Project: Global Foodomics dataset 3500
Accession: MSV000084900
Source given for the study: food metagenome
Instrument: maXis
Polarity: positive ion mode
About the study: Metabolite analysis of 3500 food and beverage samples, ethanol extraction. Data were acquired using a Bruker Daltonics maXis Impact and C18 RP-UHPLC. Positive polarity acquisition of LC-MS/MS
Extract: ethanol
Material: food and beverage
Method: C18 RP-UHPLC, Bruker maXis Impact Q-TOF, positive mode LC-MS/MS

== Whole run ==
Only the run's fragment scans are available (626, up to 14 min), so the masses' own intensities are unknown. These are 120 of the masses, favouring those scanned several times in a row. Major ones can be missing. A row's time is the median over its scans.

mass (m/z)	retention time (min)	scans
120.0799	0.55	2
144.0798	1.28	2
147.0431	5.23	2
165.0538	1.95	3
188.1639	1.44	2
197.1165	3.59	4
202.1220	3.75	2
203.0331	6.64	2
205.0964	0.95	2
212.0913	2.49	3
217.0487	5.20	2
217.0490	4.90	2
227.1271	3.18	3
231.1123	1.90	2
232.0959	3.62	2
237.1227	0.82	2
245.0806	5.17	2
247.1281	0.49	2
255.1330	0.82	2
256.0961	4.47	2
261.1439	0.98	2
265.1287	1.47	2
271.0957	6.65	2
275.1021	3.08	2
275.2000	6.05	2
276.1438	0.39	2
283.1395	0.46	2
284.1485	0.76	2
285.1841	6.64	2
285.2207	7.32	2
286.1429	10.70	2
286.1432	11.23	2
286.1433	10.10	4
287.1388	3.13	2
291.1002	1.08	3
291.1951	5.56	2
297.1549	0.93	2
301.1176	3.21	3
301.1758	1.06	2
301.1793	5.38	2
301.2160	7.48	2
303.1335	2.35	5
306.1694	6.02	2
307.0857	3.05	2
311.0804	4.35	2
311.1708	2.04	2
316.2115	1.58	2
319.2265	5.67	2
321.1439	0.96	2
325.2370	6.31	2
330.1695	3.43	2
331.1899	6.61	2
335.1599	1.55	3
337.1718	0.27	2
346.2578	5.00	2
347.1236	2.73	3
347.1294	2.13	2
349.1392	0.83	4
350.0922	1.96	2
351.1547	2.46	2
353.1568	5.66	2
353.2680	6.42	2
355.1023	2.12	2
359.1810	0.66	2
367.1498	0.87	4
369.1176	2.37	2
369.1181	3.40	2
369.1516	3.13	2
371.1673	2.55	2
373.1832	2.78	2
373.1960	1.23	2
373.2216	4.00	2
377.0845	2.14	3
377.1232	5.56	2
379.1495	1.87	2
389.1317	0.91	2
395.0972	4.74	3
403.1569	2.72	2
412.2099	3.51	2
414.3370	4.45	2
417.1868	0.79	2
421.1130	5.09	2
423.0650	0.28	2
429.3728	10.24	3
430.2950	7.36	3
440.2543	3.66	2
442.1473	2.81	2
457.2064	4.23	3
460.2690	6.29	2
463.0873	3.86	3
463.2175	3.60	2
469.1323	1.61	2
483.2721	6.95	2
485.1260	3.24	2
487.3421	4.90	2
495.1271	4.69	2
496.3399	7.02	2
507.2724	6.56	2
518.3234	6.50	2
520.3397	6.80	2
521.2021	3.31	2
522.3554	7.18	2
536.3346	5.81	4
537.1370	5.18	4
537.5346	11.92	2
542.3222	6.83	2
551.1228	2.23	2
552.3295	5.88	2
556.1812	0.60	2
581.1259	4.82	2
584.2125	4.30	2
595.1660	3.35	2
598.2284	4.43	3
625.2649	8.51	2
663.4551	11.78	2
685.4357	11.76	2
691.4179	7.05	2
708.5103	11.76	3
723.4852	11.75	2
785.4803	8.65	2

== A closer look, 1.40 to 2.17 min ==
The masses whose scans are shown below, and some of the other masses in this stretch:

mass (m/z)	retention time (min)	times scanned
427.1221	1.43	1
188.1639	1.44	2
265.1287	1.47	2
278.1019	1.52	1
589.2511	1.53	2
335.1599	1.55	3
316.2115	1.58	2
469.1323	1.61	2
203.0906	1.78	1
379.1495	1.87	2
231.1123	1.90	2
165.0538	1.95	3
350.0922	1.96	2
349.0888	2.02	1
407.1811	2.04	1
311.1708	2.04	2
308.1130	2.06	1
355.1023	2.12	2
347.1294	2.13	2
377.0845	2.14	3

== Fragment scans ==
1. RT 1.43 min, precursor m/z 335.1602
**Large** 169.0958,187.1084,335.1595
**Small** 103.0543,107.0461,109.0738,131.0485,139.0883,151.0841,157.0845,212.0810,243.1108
Ion formula probably C17H23N2O5+. A better scan would help confirm this.

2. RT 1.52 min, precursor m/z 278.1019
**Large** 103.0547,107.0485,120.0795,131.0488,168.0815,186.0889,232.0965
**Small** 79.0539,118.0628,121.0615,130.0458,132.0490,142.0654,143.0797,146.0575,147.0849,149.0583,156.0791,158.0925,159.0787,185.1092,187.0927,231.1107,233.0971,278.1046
The ion is C14H16NO5+. Class: Carboxylic acids and derivatives.
Annotated peaks:
79.0539 C6H7+
103.0547 C8H7+
107.0485 C7H7O+
120.0795 C8H10N+
131.0488 C9H7O+
142.0654 C10H8N+
149.0583 C9H9O2+
156.0791 C11H10N+
159.0787 C11H11O+
186.0889 C12H12NO+ (loss of C2H4O4)
232.0965 C13H14NO3+ (loss of CH2O2)

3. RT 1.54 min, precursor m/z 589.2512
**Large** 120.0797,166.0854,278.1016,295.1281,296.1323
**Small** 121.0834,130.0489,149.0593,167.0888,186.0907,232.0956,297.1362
The ion is C28H37N4O10+. Class: Carboxylic acids and derivatives.
Annotated peaks:
120.0797 C8H10N+
130.0489 C5H8NO3+
166.0854 C9H12NO2+
232.0956 C13H14NO3+
278.1016 C14H16NO5+
295.1281 C14H19N2O5+

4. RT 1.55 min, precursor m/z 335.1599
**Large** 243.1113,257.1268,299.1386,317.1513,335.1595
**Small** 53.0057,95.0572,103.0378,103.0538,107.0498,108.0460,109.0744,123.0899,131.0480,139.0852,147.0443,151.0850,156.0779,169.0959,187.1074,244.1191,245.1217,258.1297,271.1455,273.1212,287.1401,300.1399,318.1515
Ion formula probably C17H23N2O5+.
Annotated peaks:
103.0378 C4H7O3+
103.0538 C8H7+
107.0498 C7H7O+
109.0744 C6H9N2+
123.0899 C7H11N2+
131.0480 C9H7O+
139.0852 C7H11N2O+
147.0443 C9H7O2+
151.0850 C8H11N2O+
169.0959 C8H13N2O2+
187.1074 C8H15N2O3+
243.1113 C14H15N2O2+ (loss of C3H8O3)
244.1191 C14H16N2O2+•
257.1268 C15H17N2O2+ (loss of C2H6O3)
273.1212 C15H17N2O3+ (loss of C2H6O2)
299.1386 C17H19N2O3+ (loss of 2 H2O)
335.1595 C17H23N2O5+ precursor

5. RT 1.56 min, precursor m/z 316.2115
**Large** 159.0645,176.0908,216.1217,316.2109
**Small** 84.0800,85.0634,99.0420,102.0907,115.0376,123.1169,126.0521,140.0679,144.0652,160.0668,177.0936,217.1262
Tentatively COC(=O)CCC(=O)OCCN1C(C)(C)CC(O)CC1(C)C (C16H29NO5, [M+H]+).
Annotated peaks:
85.0634 C5H9O+
102.0907 C5H12NO+
115.0376 C5H7O3+
144.0652 C6H10NO3+
159.0645 C7H11O4+
176.0908 C7H14NO4+
216.1217 C10H18NO4+
316.2109 C16H30NO5+ precursor
Ranked candidates for C16H29NO5 [M+H]+:
COC(=O)CCC(=O)OCCN1C(C)(C)CC(O)CC1(C)C 0.65
C=C(CC(=O)OC)OOCCN1C(C)(C)CC(O)CC1(C)C 0.06
COC(=O)CCC(=O)OCCN1C(C)(C)CCC(O)C1(C)C 0.03
other 0.26

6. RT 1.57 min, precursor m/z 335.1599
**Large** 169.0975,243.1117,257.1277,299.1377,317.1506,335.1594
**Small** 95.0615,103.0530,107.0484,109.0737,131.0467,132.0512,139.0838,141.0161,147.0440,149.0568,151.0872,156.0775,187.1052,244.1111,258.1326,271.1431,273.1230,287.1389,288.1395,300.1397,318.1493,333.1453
Ion formula probably C17H23N2O5+.
Annotated peaks:
103.0530 C8H7+
107.0484 C7H7O+
147.0440 C9H7O2+
169.0975 C8H13N2O2+
187.1052 C8H15N2O3+
243.1117 C14H15N2O2+ (loss of C3H8O3)
257.1277 C15H17N2O2+ (loss of C2H6O3)
271.1431 C16H19N2O2+ (loss of CH2O2 + H2O)
273.1230 C15H17N2O3+ (loss of C2H6O2)
287.1389 C16H19N2O3+ (loss of CH4O2)
299.1377 C17H19N2O3+ (loss of 2 H2O)
335.1594 C17H23N2O5+ precursor

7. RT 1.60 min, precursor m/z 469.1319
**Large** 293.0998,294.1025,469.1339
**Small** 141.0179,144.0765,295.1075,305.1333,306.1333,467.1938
Ion formula probably C19H26NaO12+.
Annotated peaks:
141.0179 C6H5O4+
469.1339 C19H26NaO12+ precursor

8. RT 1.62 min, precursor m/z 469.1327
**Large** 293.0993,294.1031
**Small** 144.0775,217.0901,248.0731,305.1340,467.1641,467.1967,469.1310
Ion formula probably C19H26NaO12+.
Annotated peaks:
305.1340 C15H22NaO5+
469.1310 C19H26NaO12+ precursor

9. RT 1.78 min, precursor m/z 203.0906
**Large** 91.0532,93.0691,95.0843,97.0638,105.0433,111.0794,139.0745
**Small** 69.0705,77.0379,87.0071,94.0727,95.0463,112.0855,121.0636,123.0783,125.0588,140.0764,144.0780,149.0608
Ion formula probably C9H15O5+.
Annotated peaks:
77.0379 C6H5+
87.0071 C3H3O3+
91.0532 C7H7+
93.0691 C7H9+
95.0843 C7H11+
97.0638 C6H9O+
111.0794 C7H11O+ (loss of C2H4O4)
121.0636 C8H9O+
125.0588 C7H9O2+ (loss of C2H6O3)
139.0745 C8H11O2+ (loss of CH2O2 + H2O)

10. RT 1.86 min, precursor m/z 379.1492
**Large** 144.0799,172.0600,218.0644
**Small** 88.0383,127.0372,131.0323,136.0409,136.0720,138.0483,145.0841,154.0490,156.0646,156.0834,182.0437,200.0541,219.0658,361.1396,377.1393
Ion C18H23N2O7+, likely [M+H]+ of C18H22N2O7; structure open.
Annotated peaks:
88.0383 C3H6NO2+
144.0799 C10H10N+
154.0490 C7H8NO3+
156.0646 C7H10NO3+
172.0600 C7H10NO4+
182.0437 C8H8NO4+
200.0541 C8H10NO5+
218.0644 C8H12NO6+
361.1396 C18H21N2O6+ (loss of H2O)

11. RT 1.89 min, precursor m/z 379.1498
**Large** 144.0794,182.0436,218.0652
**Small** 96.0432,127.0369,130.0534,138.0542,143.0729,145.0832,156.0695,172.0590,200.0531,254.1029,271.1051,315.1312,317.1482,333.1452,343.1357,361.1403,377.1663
Ion C18H23N2O7+, likely [M+H]+ of C18H22N2O7; structure open.
Annotated peaks:
144.0794 C10H10N+
172.0590 C7H10NO4+
182.0436 C8H8NO4+
200.0531 C8H10NO5+
218.0652 C8H12NO6+

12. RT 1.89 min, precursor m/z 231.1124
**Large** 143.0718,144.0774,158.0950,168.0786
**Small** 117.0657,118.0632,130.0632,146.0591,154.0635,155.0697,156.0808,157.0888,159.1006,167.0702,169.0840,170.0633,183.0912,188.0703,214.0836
Tetrahydroharman-3-carboxylic acid, C13H14N2O2, [M+H]+, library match (level 2). SMILES CC1NC(C(=O)O)Cc2c1[nH]c1ccccc21.
Annotated peaks:
117.0657 C4H9N2O2+
118.0632 C8H8N+
130.0632 C9H8N+ indolylmethyl (quinolinium)
143.0718 C10H9N+•
146.0591 C9H8NO+ (loss of C4H7NO)
154.0635 C11H8N+ (loss of C2H7NO2)
156.0808 C11H10N+ (loss of C2H5NO2)
157.0888 C11H11N+•
158.0950 C11H12N+ (loss of C2H3NO2)
168.0786 C12H10N+ (loss of CH5NO2)
188.0703 C11H10NO2+ (loss of C2H5N)
214.0836 C13H12NO2+ (loss of NH3)

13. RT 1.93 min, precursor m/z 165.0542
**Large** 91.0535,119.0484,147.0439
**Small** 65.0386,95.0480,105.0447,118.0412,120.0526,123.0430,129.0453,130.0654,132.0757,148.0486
The ion is C9H9O3+.
Annotated peaks:
91.0535 C7H7+ (loss of C2H2O3)
95.0480 C6H7O+ (loss of C3H2O2)
119.0484 C8H7O+ (loss of CH2O2)
147.0439 C9H7O2+ (loss of H2O)

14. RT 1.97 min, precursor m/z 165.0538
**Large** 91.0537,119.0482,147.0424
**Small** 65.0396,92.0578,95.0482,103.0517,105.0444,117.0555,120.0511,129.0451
The ion is C9H9O3+.
Annotated peaks:
91.0537 C7H7+ (loss of C2H2O3)
95.0482 C6H7O+ (loss of C3H2O2)
119.0482 C8H7O+ (loss of CH2O2)
147.0424 C9H7O2+ (loss of H2O)

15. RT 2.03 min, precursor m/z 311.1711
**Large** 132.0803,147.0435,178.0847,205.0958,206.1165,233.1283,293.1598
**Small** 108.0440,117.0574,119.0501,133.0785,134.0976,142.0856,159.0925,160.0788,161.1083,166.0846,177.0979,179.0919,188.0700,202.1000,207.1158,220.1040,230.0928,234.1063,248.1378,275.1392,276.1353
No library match. Formula candidates: C14H23N4O4+ 0.42. Neutral losses: H2O to 293.1598. Small ions: 132.0803 C9H10N+.

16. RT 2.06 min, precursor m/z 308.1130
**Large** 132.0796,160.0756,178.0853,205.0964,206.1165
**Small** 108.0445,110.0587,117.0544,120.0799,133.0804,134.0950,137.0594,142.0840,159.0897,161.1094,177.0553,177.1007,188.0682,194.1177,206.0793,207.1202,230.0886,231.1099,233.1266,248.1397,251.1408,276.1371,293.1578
Ion formula probably C15H18NO6+.
Annotated peaks:
108.0445 C6H6NO+
117.0544 C5H9O3+
120.0799 C8H10N+
132.0796 C9H10N+
160.0756 C10H10NO+
178.0853 C10H12NO2+
188.0682 C11H10NO2+
206.0793 C11H12NO3+
206.1165 C12H16NO2+

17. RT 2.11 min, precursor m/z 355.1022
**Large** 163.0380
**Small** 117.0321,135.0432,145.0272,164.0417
C16H18O9, seen as [M+H]+. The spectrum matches Chlorogenic Acid, c1(O)cc(C=CC(=O)OC2CC(O)(C(=O)O)CC(O)C2O)ccc1O (MSI level 2). The isomer Cryptochlorogenic acid (O=C(C=Cc1ccc(O)c(O)c1)OC1C(O)CC(O)(C(=O)O)CC1O) fits about as well.
Annotated peaks:
117.0321 C8H5O+
135.0432 C8H7O2+
145.0272 C9H5O2+
163.0380 C9H7O3+

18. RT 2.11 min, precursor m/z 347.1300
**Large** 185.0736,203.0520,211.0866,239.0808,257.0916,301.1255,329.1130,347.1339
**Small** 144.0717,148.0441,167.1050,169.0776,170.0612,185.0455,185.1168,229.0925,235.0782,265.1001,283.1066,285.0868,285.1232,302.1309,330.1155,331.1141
Ion formula probably C13H24NaO9+. A better scan would help confirm this. Much of the strong signal is not assigned to this ion.

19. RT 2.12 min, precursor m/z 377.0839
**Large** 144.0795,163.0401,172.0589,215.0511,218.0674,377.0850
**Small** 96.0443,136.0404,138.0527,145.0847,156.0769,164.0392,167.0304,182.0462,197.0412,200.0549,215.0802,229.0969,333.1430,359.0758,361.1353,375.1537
Elutes with scan 17, and the two masses fit one molecule, C16H18O9, as [M+H]+ there and [M+Na]+ here. The ion is then C16H18NaO9+.

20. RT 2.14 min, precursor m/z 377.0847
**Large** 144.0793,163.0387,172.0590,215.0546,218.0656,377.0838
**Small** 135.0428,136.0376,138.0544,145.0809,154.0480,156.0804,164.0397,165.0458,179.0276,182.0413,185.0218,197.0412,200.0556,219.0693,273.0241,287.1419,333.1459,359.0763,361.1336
Appears at about the same time as scan 17, and together they fit one molecule, C16H18O9, as [M+H]+ there and [M+Na]+ here. The ion is then C16H18NaO9+.

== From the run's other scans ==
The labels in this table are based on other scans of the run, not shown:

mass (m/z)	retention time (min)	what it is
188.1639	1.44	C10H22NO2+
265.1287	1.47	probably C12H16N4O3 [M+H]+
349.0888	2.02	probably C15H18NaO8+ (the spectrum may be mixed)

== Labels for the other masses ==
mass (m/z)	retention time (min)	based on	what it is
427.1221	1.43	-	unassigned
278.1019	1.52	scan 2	C14H16NO5+
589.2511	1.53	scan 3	C28H37N4O10+
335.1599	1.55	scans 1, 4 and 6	tentatively C17H23N2O5+
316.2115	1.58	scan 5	tentatively COC(=O)CCC(=O)OCCN1C(C)(C)CC(O)CC1(C)C, C16H29NO5 [M+H]+, usually a lab contaminant
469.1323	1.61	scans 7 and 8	tentatively C19H26NaO12+
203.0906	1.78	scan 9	tentatively C9H15O5+
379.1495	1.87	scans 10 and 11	probably C18H22N2O7 [M+H]+
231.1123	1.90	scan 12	putatively Tetrahydroharman-3-carboxylic acid, C13H14N2O2 [M+H]+
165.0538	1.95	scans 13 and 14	C9H9O3+
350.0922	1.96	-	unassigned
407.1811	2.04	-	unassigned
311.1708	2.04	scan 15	unassigned
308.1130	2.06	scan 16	tentatively C15H18NO6+
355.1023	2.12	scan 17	putatively Chlorogenic Acid or an isomer, C16H18O9 [M+H]+
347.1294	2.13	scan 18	tentatively C13H24NaO9+ (the spectrum may be mixed)
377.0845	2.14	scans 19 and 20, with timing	probably [M+Na]+ of the molecule that gives 355.1023 (putatively Chlorogenic Acid or an isomer)

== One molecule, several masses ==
- At 2.12 min, 2 masses probably come from one molecule, putatively Chlorogenic Acid or an isomer (C16H18O9): 355.1023 [M+H]+ and 377.0845 [M+Na]+.